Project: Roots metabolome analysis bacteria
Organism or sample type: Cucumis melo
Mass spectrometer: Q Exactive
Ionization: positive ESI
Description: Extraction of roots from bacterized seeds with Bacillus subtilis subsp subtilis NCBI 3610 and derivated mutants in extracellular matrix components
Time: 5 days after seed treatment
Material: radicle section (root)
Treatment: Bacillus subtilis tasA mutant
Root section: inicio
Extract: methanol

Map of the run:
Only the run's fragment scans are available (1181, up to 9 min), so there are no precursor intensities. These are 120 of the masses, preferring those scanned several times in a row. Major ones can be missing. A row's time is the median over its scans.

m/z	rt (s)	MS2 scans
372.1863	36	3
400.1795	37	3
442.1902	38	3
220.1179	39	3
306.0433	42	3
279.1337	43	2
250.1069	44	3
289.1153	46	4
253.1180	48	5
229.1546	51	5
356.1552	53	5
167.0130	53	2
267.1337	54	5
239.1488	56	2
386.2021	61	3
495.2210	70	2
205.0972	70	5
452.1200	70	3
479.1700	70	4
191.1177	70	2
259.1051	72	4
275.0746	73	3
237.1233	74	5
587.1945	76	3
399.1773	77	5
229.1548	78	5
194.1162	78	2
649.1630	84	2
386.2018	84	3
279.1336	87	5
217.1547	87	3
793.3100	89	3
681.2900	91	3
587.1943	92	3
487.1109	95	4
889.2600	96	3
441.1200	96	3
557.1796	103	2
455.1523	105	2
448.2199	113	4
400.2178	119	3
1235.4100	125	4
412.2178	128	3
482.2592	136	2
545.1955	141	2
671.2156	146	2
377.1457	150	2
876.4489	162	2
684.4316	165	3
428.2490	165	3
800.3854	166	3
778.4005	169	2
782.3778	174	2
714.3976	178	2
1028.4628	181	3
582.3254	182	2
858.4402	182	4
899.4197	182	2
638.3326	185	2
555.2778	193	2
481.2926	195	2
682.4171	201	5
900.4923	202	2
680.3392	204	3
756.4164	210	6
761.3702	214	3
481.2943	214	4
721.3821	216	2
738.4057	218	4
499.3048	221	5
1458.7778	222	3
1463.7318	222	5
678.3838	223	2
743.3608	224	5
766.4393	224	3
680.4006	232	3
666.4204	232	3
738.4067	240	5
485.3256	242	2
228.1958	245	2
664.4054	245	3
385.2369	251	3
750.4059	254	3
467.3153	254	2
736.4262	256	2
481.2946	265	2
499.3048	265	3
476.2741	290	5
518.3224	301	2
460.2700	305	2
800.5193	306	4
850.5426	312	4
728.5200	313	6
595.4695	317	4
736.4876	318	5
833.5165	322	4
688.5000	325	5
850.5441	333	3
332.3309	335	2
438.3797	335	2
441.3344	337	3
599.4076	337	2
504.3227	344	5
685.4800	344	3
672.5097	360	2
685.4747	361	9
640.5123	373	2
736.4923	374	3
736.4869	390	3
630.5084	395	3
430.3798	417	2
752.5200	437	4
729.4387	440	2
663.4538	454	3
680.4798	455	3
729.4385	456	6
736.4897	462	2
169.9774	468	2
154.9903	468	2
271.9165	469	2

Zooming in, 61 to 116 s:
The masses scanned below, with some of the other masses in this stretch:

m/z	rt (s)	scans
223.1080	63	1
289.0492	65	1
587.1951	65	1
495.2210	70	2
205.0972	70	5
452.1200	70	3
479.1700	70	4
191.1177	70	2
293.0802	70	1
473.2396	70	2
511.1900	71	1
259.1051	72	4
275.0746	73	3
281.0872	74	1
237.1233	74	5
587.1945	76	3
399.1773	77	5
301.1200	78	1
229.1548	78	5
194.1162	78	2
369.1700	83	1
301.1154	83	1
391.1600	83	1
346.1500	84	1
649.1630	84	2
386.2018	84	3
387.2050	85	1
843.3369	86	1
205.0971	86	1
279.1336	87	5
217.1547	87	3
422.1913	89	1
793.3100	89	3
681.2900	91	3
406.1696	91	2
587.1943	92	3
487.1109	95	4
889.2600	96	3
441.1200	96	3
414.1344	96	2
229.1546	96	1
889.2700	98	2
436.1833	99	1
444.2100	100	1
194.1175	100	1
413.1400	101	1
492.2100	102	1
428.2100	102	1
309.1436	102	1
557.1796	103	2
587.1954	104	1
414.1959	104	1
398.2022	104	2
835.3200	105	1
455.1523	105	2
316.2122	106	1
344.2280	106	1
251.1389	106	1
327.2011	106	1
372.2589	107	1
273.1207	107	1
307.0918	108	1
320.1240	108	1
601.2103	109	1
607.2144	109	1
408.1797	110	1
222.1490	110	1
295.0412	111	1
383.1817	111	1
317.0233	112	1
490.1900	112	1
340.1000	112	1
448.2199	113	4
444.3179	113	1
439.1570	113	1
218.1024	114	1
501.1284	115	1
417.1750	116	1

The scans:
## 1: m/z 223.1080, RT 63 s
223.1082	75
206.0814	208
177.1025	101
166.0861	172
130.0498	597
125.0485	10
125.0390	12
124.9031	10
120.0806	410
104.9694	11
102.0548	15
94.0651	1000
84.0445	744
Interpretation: Tentatively H-glu(anilide)-oh, NC(CCC(=O)Nc1ccccc1)C(=O)O (C11H14N2O3, [M+H]+). (p = 0.68). Likely class: Carboxylic acids and derivatives.
Ranked candidates for C11H14N2O3 [M+H]+:
H-glu(anilide)-oh, NC(CCC(=O)Nc1ccccc1)C(=O)O (68%)
none of these (32%)
Assigned peaks:
84.0445 C4H6NO+
94.0651 C6H8N+
120.0806 C8H10N+
130.0498 C5H8NO3+ (loss of C6H7N)
166.0861 C9H12NO2+ (loss of C2H3NO)
177.1025 C10H13N2O+ (loss of CH2O2)
206.0814 C11H12NO3+ (loss of NH3)
223.1082 C11H15N2O3+ (precursor)

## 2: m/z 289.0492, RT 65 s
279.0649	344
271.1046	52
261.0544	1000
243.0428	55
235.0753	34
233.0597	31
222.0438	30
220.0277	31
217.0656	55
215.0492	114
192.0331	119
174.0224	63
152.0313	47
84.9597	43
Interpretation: Losses from the precursor: CO to 261.0544, C2H2O3 to 215.0492.

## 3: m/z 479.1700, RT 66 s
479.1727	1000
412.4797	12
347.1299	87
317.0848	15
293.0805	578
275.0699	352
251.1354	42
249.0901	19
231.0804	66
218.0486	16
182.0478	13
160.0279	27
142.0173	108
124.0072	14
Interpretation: Unassigned.

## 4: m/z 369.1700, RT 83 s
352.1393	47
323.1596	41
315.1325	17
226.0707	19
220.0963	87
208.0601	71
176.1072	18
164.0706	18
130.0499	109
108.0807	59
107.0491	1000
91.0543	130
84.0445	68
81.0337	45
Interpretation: Small ions: 130.0499 C5H8NO3+, 108.0807 C7H10N+, 107.0491 C7H7O+, 91.0543 C7H7+, 84.0445 C4H6NO+.

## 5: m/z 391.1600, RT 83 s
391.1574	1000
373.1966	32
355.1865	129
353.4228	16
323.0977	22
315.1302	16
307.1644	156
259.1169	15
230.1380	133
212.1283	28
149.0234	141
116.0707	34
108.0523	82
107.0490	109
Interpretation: Losses from the precursor: C5H8 to 323.0977. Small ions: 116.0707 C5H10NO2+, 107.0490 C7H7O+.

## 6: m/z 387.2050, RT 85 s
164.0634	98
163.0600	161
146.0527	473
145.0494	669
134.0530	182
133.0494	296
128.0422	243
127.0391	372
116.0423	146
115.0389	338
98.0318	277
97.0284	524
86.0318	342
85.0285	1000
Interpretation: C15H32NO10+; most likely C15H28O10 as [M+NH4]+. No structure assigned. The selected precursor is its M+1 isotope peak. (p = 0.89)

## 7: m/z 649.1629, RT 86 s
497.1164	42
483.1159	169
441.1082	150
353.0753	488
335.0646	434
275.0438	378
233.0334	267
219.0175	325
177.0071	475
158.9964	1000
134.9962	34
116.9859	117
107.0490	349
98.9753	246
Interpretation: Small ions: 107.0490 C7H7O+. Tentative formulas, best first: C21H40NaO17P2+ 0.19.

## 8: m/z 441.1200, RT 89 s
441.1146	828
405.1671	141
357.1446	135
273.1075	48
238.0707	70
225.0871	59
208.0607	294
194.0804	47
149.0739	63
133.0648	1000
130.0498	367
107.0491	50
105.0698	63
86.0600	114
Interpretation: Small ions: 130.0498 C5H8NO3+, 105.0698 C8H9+, 86.0600 C4H8NO+.

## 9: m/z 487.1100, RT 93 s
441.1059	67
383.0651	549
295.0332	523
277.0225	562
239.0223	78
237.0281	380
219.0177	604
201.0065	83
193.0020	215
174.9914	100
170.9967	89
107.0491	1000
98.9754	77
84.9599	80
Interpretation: Small ions: 107.0491 C7H7O+. Tentative formulas, best first: C15H30NaO12P2+ 0.18; C22H23N4O5S2+ 0.12.

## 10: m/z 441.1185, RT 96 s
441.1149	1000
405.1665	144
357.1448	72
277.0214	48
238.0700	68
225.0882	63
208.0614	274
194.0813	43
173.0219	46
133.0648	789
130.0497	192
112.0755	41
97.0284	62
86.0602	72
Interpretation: Small ions: 130.0497 C5H8NO3+, 112.0755 C6H10NO+, 97.0284 C5H5O2+, 86.0602 C4H8NO+.

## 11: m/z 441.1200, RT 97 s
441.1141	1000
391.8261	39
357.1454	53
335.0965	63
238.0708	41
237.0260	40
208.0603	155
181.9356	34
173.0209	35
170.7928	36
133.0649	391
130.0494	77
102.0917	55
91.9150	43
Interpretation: Small ions: 130.0494 C5H8NO3+, 102.0917 C5H12NO+. Tentative formulas, best first: C19H22N4NaO5S+ 0.08.

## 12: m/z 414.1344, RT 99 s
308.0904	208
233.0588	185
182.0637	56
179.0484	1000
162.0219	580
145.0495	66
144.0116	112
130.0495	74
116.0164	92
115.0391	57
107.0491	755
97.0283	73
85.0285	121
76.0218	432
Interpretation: Tentatively S-(4-Hydroxybenzyl)glutathione, NC(CCC(=O)NC(CSCc1ccc(O)cc1)C(=O)NCC(=O)O)C(=O)O or a related isomer (C17H23N3O7S, [M+H]+). (p = 0.65). Likely class: Carboxylic acids and derivatives.
Ranked candidates for C17H23N3O7S [M+H]+:
S-(4-Hydroxybenzyl)glutathione, NC(CCC(=O)NC(CSCc1ccc(O)cc1)C(=O)NCC(=O)O)C(=O)O (17%)
NC(CCC(=O)NC(CSCc1ccccc1O)C(=O)NCC(=O)O)C(=O)O (3%)
none of these (80%)
Assigned peaks:
76.0218 C2H6NS+
85.0285 C4H5O2+
97.0283 C5H5O2+
107.0491 C7H7O+
115.0391 C5H7O3+
116.0164 C4H6NOS+
130.0495 C5H8NO3+
144.0116 C5H6NO2S+
145.0495 C6H9O4+
162.0219 C5H8NO3S+
182.0637 C9H12NOS+
308.0904 C10H18N3O6S+

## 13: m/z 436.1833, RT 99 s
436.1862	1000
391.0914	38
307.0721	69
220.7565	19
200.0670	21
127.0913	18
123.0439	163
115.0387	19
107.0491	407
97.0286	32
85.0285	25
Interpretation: Small ions: 123.0439 C7H7O2+, 107.0491 C7H7O+, 97.0286 C5H5O2+, 85.0285 C4H5O2+. Tentative formulas, best first: C17H31N3O8P+ 0.14.

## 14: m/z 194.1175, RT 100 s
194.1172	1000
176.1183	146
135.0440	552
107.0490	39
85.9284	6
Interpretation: Composition C11H16NO2+; not identified further. (p = 0.99).
Assigned peaks:
107.0490 C7H7O+ (loss of C4H9NO)
135.0440 C8H7O2+ (loss of C3H9N)
194.1172 C11H16NO2+ (precursor)

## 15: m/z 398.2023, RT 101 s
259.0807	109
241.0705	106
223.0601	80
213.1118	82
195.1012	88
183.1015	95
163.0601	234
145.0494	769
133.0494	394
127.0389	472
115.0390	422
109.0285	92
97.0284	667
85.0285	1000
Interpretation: Tentatively C=C(C)CCOC1OC(COC2OCC(O)C(O)C2O)C(O)C(O)C1O or a related isomer (C16H28O10, [M+NH4]+). (p = 0.52). Likely class: Fatty Acyls.
Ranked candidates for C16H28O10 [M+NH4]+:
C=C(C)CCOC1OC(COC2OCC(O)C(O)C2O)C(O)C(O)C1O (8%)
C=C(C)CCOC1OC(COC2OC(CO)C(O)C2O)C(O)C(O)C1O (5%)
CCC=CCOC1OC(COC2OCC(O)C(O)C2O)C(O)C(O)C1O (5%)
none of these (82%)
Assigned peaks:
85.0285 C4H5O2+
97.0284 C5H5O2+
109.0285 C6H5O2+
115.0390 C5H7O3+
127.0389 C6H7O3+
133.0494 C5H9O4+
145.0494 C6H9O4+
163.0601 C6H11O5+
183.1015 C10H15O3+
195.1012 C11H15O3+
213.1118 C11H17O4+

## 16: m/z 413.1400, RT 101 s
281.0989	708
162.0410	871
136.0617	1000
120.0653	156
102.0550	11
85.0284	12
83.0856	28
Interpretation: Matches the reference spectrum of N6-Threonylcarbamoyladenosine. Formula C15H20N6O8, ion [M+H]+, structure n1cnc2c(ncn2C2OC(CO)C(O)C2O)c1NC(=O)NC(C(=O)O)C(C)O. (Nucleosides, nucleotides, and analogues / Purine nucleosides).
Assigned peaks:
85.0284 C4H5O2+
102.0550 C4H8NO2+
120.0653 C4H10NO3+
136.0617 C5H6N5+ protonated adenine
162.0410 C6H4N5O+
281.0989 C10H13N6O4+

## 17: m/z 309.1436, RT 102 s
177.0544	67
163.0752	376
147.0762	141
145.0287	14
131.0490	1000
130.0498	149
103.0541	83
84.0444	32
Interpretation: C15H20N2O5, [M+H]+, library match (level 2). SMILES COc1cc(C=CCNC(CCC(N)=O)C(=O)O)ccc1O.
Assigned peaks:
84.0444 C4H6NO+
103.0541 C8H7+
130.0498 C5H8NO3+
131.0490 C9H7O+
147.0762 C5H11N2O3+
163.0752 C10H11O2+

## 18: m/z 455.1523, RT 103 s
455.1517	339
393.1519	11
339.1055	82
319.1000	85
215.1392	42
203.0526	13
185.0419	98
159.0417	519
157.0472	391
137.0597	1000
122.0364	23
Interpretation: C19H28NaO11+; most likely C19H28O11 as [M+Na]+. No structure assigned. (p = 0.99).
Assigned peaks:
137.0597 C8H9O2+
157.0472 C5H10NaO4+
159.0417 C8H8NaO2+
185.0419 C6H10NaO5+
319.1000 C11H20NaO9+
455.1517 C19H28NaO11+ (precursor)

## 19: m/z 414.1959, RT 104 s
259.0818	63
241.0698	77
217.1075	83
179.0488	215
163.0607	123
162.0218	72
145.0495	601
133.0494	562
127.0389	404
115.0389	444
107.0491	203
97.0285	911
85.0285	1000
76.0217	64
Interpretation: C16H32NO11+; most likely C16H28O11 as [M+NH4]+. No structure assigned. (p = 0.87). Likely class: Fatty Acyls.
Assigned peaks:
85.0285 C4H5O2+
97.0285 C5H5O2+
107.0491 C7H7O+
115.0389 C5H7O3+
127.0389 C6H7O3+
133.0494 C5H9O4+
145.0495 C6H9O4+
163.0607 C6H11O5+
179.0488 C13H7O+
217.1075 C10H17O5+

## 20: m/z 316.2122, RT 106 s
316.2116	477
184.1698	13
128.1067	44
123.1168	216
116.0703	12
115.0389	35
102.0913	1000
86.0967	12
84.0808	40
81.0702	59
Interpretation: C16H30NO5+; most likely C16H29NO5 as [M+H]+. No structure assigned. (p = 0.91). Likely class: Fatty Acyls.
Ranked candidates for C16H29NO5 [M+H]+:
COC(=O)CCC(=O)OCCN1C(C)(C)CC(O)CC1(C)C (11%)
CC1(C)CC(OC(=O)CCCC(=O)O)CC(C)(C)N1CCO (in silico) (3%)
COC(=O)CCC(=O)OC1CC(C)(C)N(CCO)C(C)(C)C1 (in silico) (3%)
none of these (83%)
Assigned peaks:
81.0702 C6H9+
102.0913 C5H12NO+
123.1168 C9H15+
128.1067 C7H14NO+
316.2116 C16H30NO5+ (precursor)

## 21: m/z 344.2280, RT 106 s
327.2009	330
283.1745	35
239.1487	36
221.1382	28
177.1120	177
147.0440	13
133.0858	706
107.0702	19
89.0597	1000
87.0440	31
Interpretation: [M+NH4]+ of C14H30O8: heptaethylene glycol, OCCOCCOCCOCCOCCOCCOCCO. (p = 0.96). Likely class: Organooxygen compounds.
Ranked candidates for C14H30O8 [M+NH4]+:
heptaethylene glycol, OCCOCCOCCOCCOCCOCCOCCO (96%)
none of these (4%)
Assigned peaks:
89.0597 C4H9O2+
133.0858 C6H13O3+
177.1120 C8H17O4+
327.2009 C14H31O8+ (loss of NH3)

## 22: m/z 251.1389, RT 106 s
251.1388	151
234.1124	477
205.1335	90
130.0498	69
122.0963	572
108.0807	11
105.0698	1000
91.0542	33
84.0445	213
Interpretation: C13H19N2O3+; most likely C13H18N2O3 as [M+H]+. No structure assigned. (p = 0.99). Likely class: Carboxylic acids and derivatives.
Ranked candidates for C13H18N2O3 [M+H]+:
2-amino-5-oxo-5-(2-phenylethylamino)pentanoic acid, NC(CCC(=O)NCCc1ccccc1)C(=O)O (in silico) (23%)
none of these (77%)
Assigned peaks:
84.0445 C4H6NO+
105.0698 C8H9+
122.0963 C8H12N+
130.0498 C5H8NO3+
205.1335 C12H17N2O+ (loss of CH2O2)
234.1124 C13H16NO3+ (loss of NH3)
251.1388 C13H19N2O3+ (precursor)

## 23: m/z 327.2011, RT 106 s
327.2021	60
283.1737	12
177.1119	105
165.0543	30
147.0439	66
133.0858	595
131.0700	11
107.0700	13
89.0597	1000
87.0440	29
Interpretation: Elutes with scan 21, and the two masses fit one molecule, C14H30O8, as [M+NH4]+ there and [M+H]+ here. The ion is then C14H31O8+.
Assigned peaks:
89.0597 C4H9O2+
133.0858 C6H13O3+
147.0439 C9H7O2+
177.1119 C8H17O4+
327.2021 C14H31O8+ (precursor)

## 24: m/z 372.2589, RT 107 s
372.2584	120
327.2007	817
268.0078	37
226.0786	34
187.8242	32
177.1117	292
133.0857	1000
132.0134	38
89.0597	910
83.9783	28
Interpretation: C16H38NO8+; most likely C16H34O8 as [M+NH4]+. No structure assigned. (p = 0.94). Likely class: Organooxygen compounds.
Ranked candidates for C16H34O8 [M+NH4]+:
CCOCCOCCOCCOCCOCCOCCOCCO (20%)
none of these (80%)
Assigned peaks:
89.0597 C4H9O2+
133.0857 C6H13O3+
177.1117 C8H17O4+
327.2007 C14H31O8+ (loss of C2H7N)
372.2584 C16H38NO8+ (precursor)

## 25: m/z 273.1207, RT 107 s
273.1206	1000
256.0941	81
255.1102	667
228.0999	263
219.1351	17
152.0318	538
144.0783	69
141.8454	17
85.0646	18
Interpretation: Comes out with scan 22, and the two masses fit one molecule, C13H18N2O3, as [M+H]+ there and [M+Na]+ here. The ion is then C13H18N2NaO3+.
Assigned peaks:
144.0783 C8H11NNa+
152.0318 C5H7NNaO3+
228.0999 C12H15NNaO2+ (loss of CH3NO)
255.1102 C13H16N2NaO2+ (loss of H2O)
256.0941 C13H15NNaO3+ (loss of NH3)
273.1206 C13H18N2NaO3+ (precursor)

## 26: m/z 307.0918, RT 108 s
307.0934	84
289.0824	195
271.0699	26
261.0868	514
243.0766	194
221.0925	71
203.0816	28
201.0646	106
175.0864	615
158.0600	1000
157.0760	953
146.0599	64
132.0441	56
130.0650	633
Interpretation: C14H15N2O6+; most likely C14H14N2O6 as [M+H]+. No structure assigned. (p = 0.98).
Assigned peaks:
130.0650 C9H8N+
132.0441 C8H6NO+
146.0599 C9H8NO+
157.0760 C10H9N2+
158.0600 C10H8NO+
175.0864 C10H11N2O+
221.0925 C11H13N2O3+ (loss of C3H2O3)
243.0766 C13H11N2O3+ (loss of CH2O2 + H2O)
261.0868 C13H13N2O4+ (loss of CH2O2)
289.0824 C14H13N2O5+ (loss of H2O)
307.0934 C14H15N2O6+ (precursor)

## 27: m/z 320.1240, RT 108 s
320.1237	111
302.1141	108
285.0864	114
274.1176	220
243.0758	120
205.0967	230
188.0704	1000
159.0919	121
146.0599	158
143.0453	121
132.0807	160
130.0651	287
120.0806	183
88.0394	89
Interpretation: Tentatively aspartyltryptophan, NC(CC(=O)O)C(=O)NC(Cc1c[nH]c2ccccc12)C(=O)O or a related isomer (C15H17N3O5, [M+H]+). (p = 0.54). Likely class: Carboxylic acids and derivatives.
Assigned peaks:
88.0394 C3H6NO2+
120.0806 C8H10N+
130.0651 C9H8N+
132.0807 C9H10N+
143.0453 C5H7N2O3+
146.0599 C9H8NO+
159.0919 C10H11N2+
188.0704 C11H10NO2+
205.0967 C11H13N2O2+
243.0758 C13H11N2O3+ (loss of C2H7NO2)
274.1176 C14H16N3O3+ (loss of CH2O2)
285.0864 C15H13N2O4+ (loss of H2O + NH3)
302.1141 C15H16N3O4+ (loss of H2O)
320.1237 C15H18N3O5+ (precursor)

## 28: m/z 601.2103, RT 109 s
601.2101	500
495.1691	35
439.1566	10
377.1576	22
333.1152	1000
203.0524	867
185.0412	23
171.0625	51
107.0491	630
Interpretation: C25H38NaO15+; most likely C25H38O15 as [M+Na]+. No structure assigned. (p = 0.99). Likely class: Organooxygen compounds.
Ranked candidates for C25H38O15 [M+Na]+:
CCC(C)(OC1OC(CO)C(O)C(O)C1O)C(O)C(=O)OCc1ccc(OC2OC(CO)C(O)C(O)C2O)cc1 (in silico) (11%)
CCC(C)(O)C(OC1OC(CO)C(O)C(O)C1O)C(=O)OCc1ccc(OC2OC(CO)C(O)C(O)C2O)cc1 (in silico) (3%)
none of these (86%)
Assigned peaks:
107.0491 C7H7O+
171.0625 C6H12NaO4+
203.0524 C6H12NaO6+
333.1152 C12H22NaO9+
601.2101 C25H38NaO15+ (precursor)

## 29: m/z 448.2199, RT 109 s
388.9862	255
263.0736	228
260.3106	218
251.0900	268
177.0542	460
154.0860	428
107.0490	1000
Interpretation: Small ions: 154.0860 C8H12NO2+, 107.0490 C7H7O+.

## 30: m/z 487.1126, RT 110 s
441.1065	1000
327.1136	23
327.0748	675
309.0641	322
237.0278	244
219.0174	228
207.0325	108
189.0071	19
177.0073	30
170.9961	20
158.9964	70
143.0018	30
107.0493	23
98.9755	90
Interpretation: Reads as metal adduct ion. (p = 0.55)

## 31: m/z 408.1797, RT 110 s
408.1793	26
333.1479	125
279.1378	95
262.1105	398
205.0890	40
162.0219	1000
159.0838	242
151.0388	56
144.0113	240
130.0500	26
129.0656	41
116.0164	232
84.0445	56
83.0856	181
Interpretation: C16H30N3O7S+; most likely C16H29N3O7S as [M+H]+. No structure assigned. (p = 1.00). Likely class: Carboxylic acids and derivatives.
Assigned peaks:
83.0856 C6H11+
84.0445 C4H6NO+
116.0164 C4H6NOS+
129.0656 C5H9N2O2+
144.0113 C5H6NO2S+
151.0388 C8H7O3+
159.0838 C8H15OS+
162.0219 C5H8NO3S+
262.1105 C11H20NO4S+
279.1378 C11H23N2O4S+
333.1479 C14H25N2O5S+ (loss of C2H5NO2)
408.1793 C16H30N3O7S+ (precursor)

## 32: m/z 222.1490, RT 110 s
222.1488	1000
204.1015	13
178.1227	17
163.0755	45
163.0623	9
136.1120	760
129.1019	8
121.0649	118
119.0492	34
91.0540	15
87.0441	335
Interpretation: Composition C13H20NO2+; not identified further. (p = 0.99).
Assigned peaks:
87.0441 C4H7O2+
119.0492 C8H7O+
121.0649 C8H9O+
136.1120 C9H14N+ (loss of C4H6O2)
163.0755 C10H11O2+ (loss of C3H9N)
222.1488 C13H20NO2+ (precursor)

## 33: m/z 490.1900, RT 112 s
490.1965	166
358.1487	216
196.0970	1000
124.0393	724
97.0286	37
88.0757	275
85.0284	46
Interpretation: Composition C21H32NO12+; not identified further. (p = 0.99). Likely class: Pyridines and derivatives.
Assigned peaks:
85.0284 C4H5O2+
88.0757 C4H10NO+
124.0393 C6H6NO2+
196.0970 C10H14NO3+
358.1487 C16H24NO8+
490.1965 C21H32NO12+ (precursor)

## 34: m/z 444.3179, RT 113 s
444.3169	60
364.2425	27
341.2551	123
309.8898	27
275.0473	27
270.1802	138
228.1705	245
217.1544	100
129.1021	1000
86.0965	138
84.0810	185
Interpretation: C21H42N5O5+; most likely C21H41N5O5 as [M+H]+. No structure assigned. (p = 0.99).
Assigned peaks:
84.0810 C5H10N+
86.0965 C5H12N+
129.1021 C6H13N2O+
217.1544 C10H21N2O3+
228.1705 C11H22N3O2+
270.1802 C13H24N3O3+
341.2551 C17H33N4O3+
444.3169 C21H42N5O5+ (precursor)

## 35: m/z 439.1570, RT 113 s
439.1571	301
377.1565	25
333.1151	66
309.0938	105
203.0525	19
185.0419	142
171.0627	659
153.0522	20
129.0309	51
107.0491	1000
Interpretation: C19H28NaO10+; most likely C19H28O10 as [M+Na]+. No structure assigned. (p = 1.00). Likely class: Organooxygen compounds.
Assigned peaks:
107.0491 C7H7O+
129.0309 C7H6NaO+
171.0627 C6H12NaO4+
185.0419 C6H10NaO5+
309.0938 C13H18NaO7+
333.1151 C12H22NaO9+
439.1571 C19H28NaO10+ (precursor)

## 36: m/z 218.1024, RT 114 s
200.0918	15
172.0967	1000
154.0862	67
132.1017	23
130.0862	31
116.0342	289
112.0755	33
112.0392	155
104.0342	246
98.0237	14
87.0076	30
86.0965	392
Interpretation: C9H16NO5+; most likely C9H15NO5 as [M+H]+. No structure assigned. (p = 1.00). Likely class: Carboxylic acids and derivatives.
Ranked candidates for C9H15NO5 [M+H]+:
2-[(2-carboxyacetyl)amino]-4-methylpentanoic acid, CC(C)CC(NC(=O)CC(=O)O)C(=O)O (in silico) (20%)
none of these (80%)
Assigned peaks:
86.0965 C5H12N+
104.0342 C3H6NO3+
112.0392 C5H6NO2+
116.0342 C4H6NO3+
154.0862 C8H12NO2+ (loss of CH2O2 + H2O)
172.0967 C8H14NO3+ (loss of CH2O2)

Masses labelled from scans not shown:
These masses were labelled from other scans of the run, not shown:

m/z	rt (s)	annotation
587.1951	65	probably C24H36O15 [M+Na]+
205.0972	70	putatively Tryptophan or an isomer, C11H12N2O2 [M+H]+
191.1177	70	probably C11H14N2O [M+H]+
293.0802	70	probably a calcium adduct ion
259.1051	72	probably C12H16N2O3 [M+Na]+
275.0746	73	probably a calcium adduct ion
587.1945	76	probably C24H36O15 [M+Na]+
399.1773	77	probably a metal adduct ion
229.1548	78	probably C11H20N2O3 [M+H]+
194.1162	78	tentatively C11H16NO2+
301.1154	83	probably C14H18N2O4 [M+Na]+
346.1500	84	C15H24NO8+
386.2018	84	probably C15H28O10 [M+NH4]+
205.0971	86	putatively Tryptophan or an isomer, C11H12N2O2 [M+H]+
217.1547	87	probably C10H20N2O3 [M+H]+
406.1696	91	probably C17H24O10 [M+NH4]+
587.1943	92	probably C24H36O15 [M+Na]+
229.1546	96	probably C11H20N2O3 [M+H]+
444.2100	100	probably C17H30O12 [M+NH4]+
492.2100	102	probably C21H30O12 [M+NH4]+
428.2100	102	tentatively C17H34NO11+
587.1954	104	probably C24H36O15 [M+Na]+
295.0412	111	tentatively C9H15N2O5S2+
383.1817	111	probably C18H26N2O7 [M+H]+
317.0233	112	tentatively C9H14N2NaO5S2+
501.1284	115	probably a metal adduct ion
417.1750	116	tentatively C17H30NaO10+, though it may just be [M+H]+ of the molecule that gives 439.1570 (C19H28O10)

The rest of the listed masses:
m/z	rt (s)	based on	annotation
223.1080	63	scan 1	tentatively H-glu(anilide)-oh, C11H14N2O3 [M+H]+
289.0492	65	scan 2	not assigned
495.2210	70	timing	probably [2M+Na]+ of the molecule that gives 259.1051 (C12H16N2O3)
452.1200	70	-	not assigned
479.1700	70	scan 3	not assigned
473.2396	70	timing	probably [2M+H]+ of the molecule that gives 259.1051 (C12H16N2O3)
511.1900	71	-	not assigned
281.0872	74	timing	probably [M+2Na-H]+ of the molecule that gives 259.1051 (C12H16N2O3)
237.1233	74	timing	probably [M+H]+ of the molecule that gives 259.1051 (C12H16N2O3)
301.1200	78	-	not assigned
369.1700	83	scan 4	not assigned
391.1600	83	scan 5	not assigned
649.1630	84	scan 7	not assigned
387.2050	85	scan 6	perhaps an isotope peak of C15H32NO10+
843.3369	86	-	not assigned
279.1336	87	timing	probably [M+H]+ of the molecule that gives 301.1154 (C14H18N2O4)
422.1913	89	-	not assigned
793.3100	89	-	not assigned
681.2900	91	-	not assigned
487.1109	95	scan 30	probably a metal adduct ion
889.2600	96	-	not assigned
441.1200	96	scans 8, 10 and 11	not assigned
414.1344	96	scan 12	tentatively S-(4-Hydroxybenzyl)glutathione or an isomer, C17H23N3O7S [M+H]+
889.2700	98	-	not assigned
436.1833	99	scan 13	not assigned
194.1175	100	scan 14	C11H16NO2+
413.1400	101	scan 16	putatively N6-Threonylcarbamoyladenosine, C15H20N6O8 [M+H]+
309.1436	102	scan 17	putatively COc1cc(C=CCNC(CCC(N)=O)C(=O)O)ccc1O, C15H20N2O5 [M+H]+
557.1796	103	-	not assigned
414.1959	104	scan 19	probably C16H28O11 [M+NH4]+
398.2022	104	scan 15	tentatively C=C(C)CCOC1OC(COC2OCC(O)C(O)C2O)C(O)C(O)C1O or an isomer, C16H28O10 [M+NH4]+
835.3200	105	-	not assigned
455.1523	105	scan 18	probably C19H28O11 [M+Na]+
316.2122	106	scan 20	probably C16H29NO5 [M+H]+
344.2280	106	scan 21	heptaethylene glycol, C14H30O8 [M+NH4]+, usually a lab contaminant
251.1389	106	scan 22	probably C13H18N2O3 [M+H]+
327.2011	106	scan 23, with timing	probably [M+H]+ of the molecule that gives 344.2280 (heptaethylene glycol), usually a lab contaminant
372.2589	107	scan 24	probably C16H34O8 [M+NH4]+
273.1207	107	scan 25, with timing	probably [M+Na]+ of the molecule that gives 251.1389 (C13H18N2O3)
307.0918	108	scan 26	probably C14H14N2O6 [M+H]+
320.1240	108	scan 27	tentatively aspartyltryptophan or an isomer, C15H17N3O5 [M+H]+
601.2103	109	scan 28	probably C25H38O15 [M+Na]+
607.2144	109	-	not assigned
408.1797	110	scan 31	probably C16H29N3O7S [M+H]+
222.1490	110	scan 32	C13H20NO2+
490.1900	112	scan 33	C21H32NO12+
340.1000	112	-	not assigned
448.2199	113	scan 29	not assigned
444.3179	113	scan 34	probably C21H41N5O5 [M+H]+
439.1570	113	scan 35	probably C19H28O10 [M+Na]+
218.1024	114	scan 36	probably C9H15NO5 [M+H]+

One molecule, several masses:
- At 72 s, 5 masses probably come from one molecule, C12H16N2O3: 259.1051 [M+Na]+, 237.1233 [M+H]+, 281.0872 [M+2Na-H]+, 473.2396 [2M+H]+ and 495.2210 [2M+Na]+.
- At 83 s, 2 masses probably come from one molecule, C14H18N2O4: 301.1154 [M+Na]+ and 279.1336 [M+H]+.
- At 106 s, 2 masses probably come from one molecule, heptaethylene glycol (C14H30O8), usually a lab contaminant: 344.2280 [M+NH4]+ and 327.2011 [M+H]+.
- At 106 s, 2 masses probably come from one molecule, C13H18N2O3: 251.1389 [M+H]+ and 273.1207 [M+Na]+.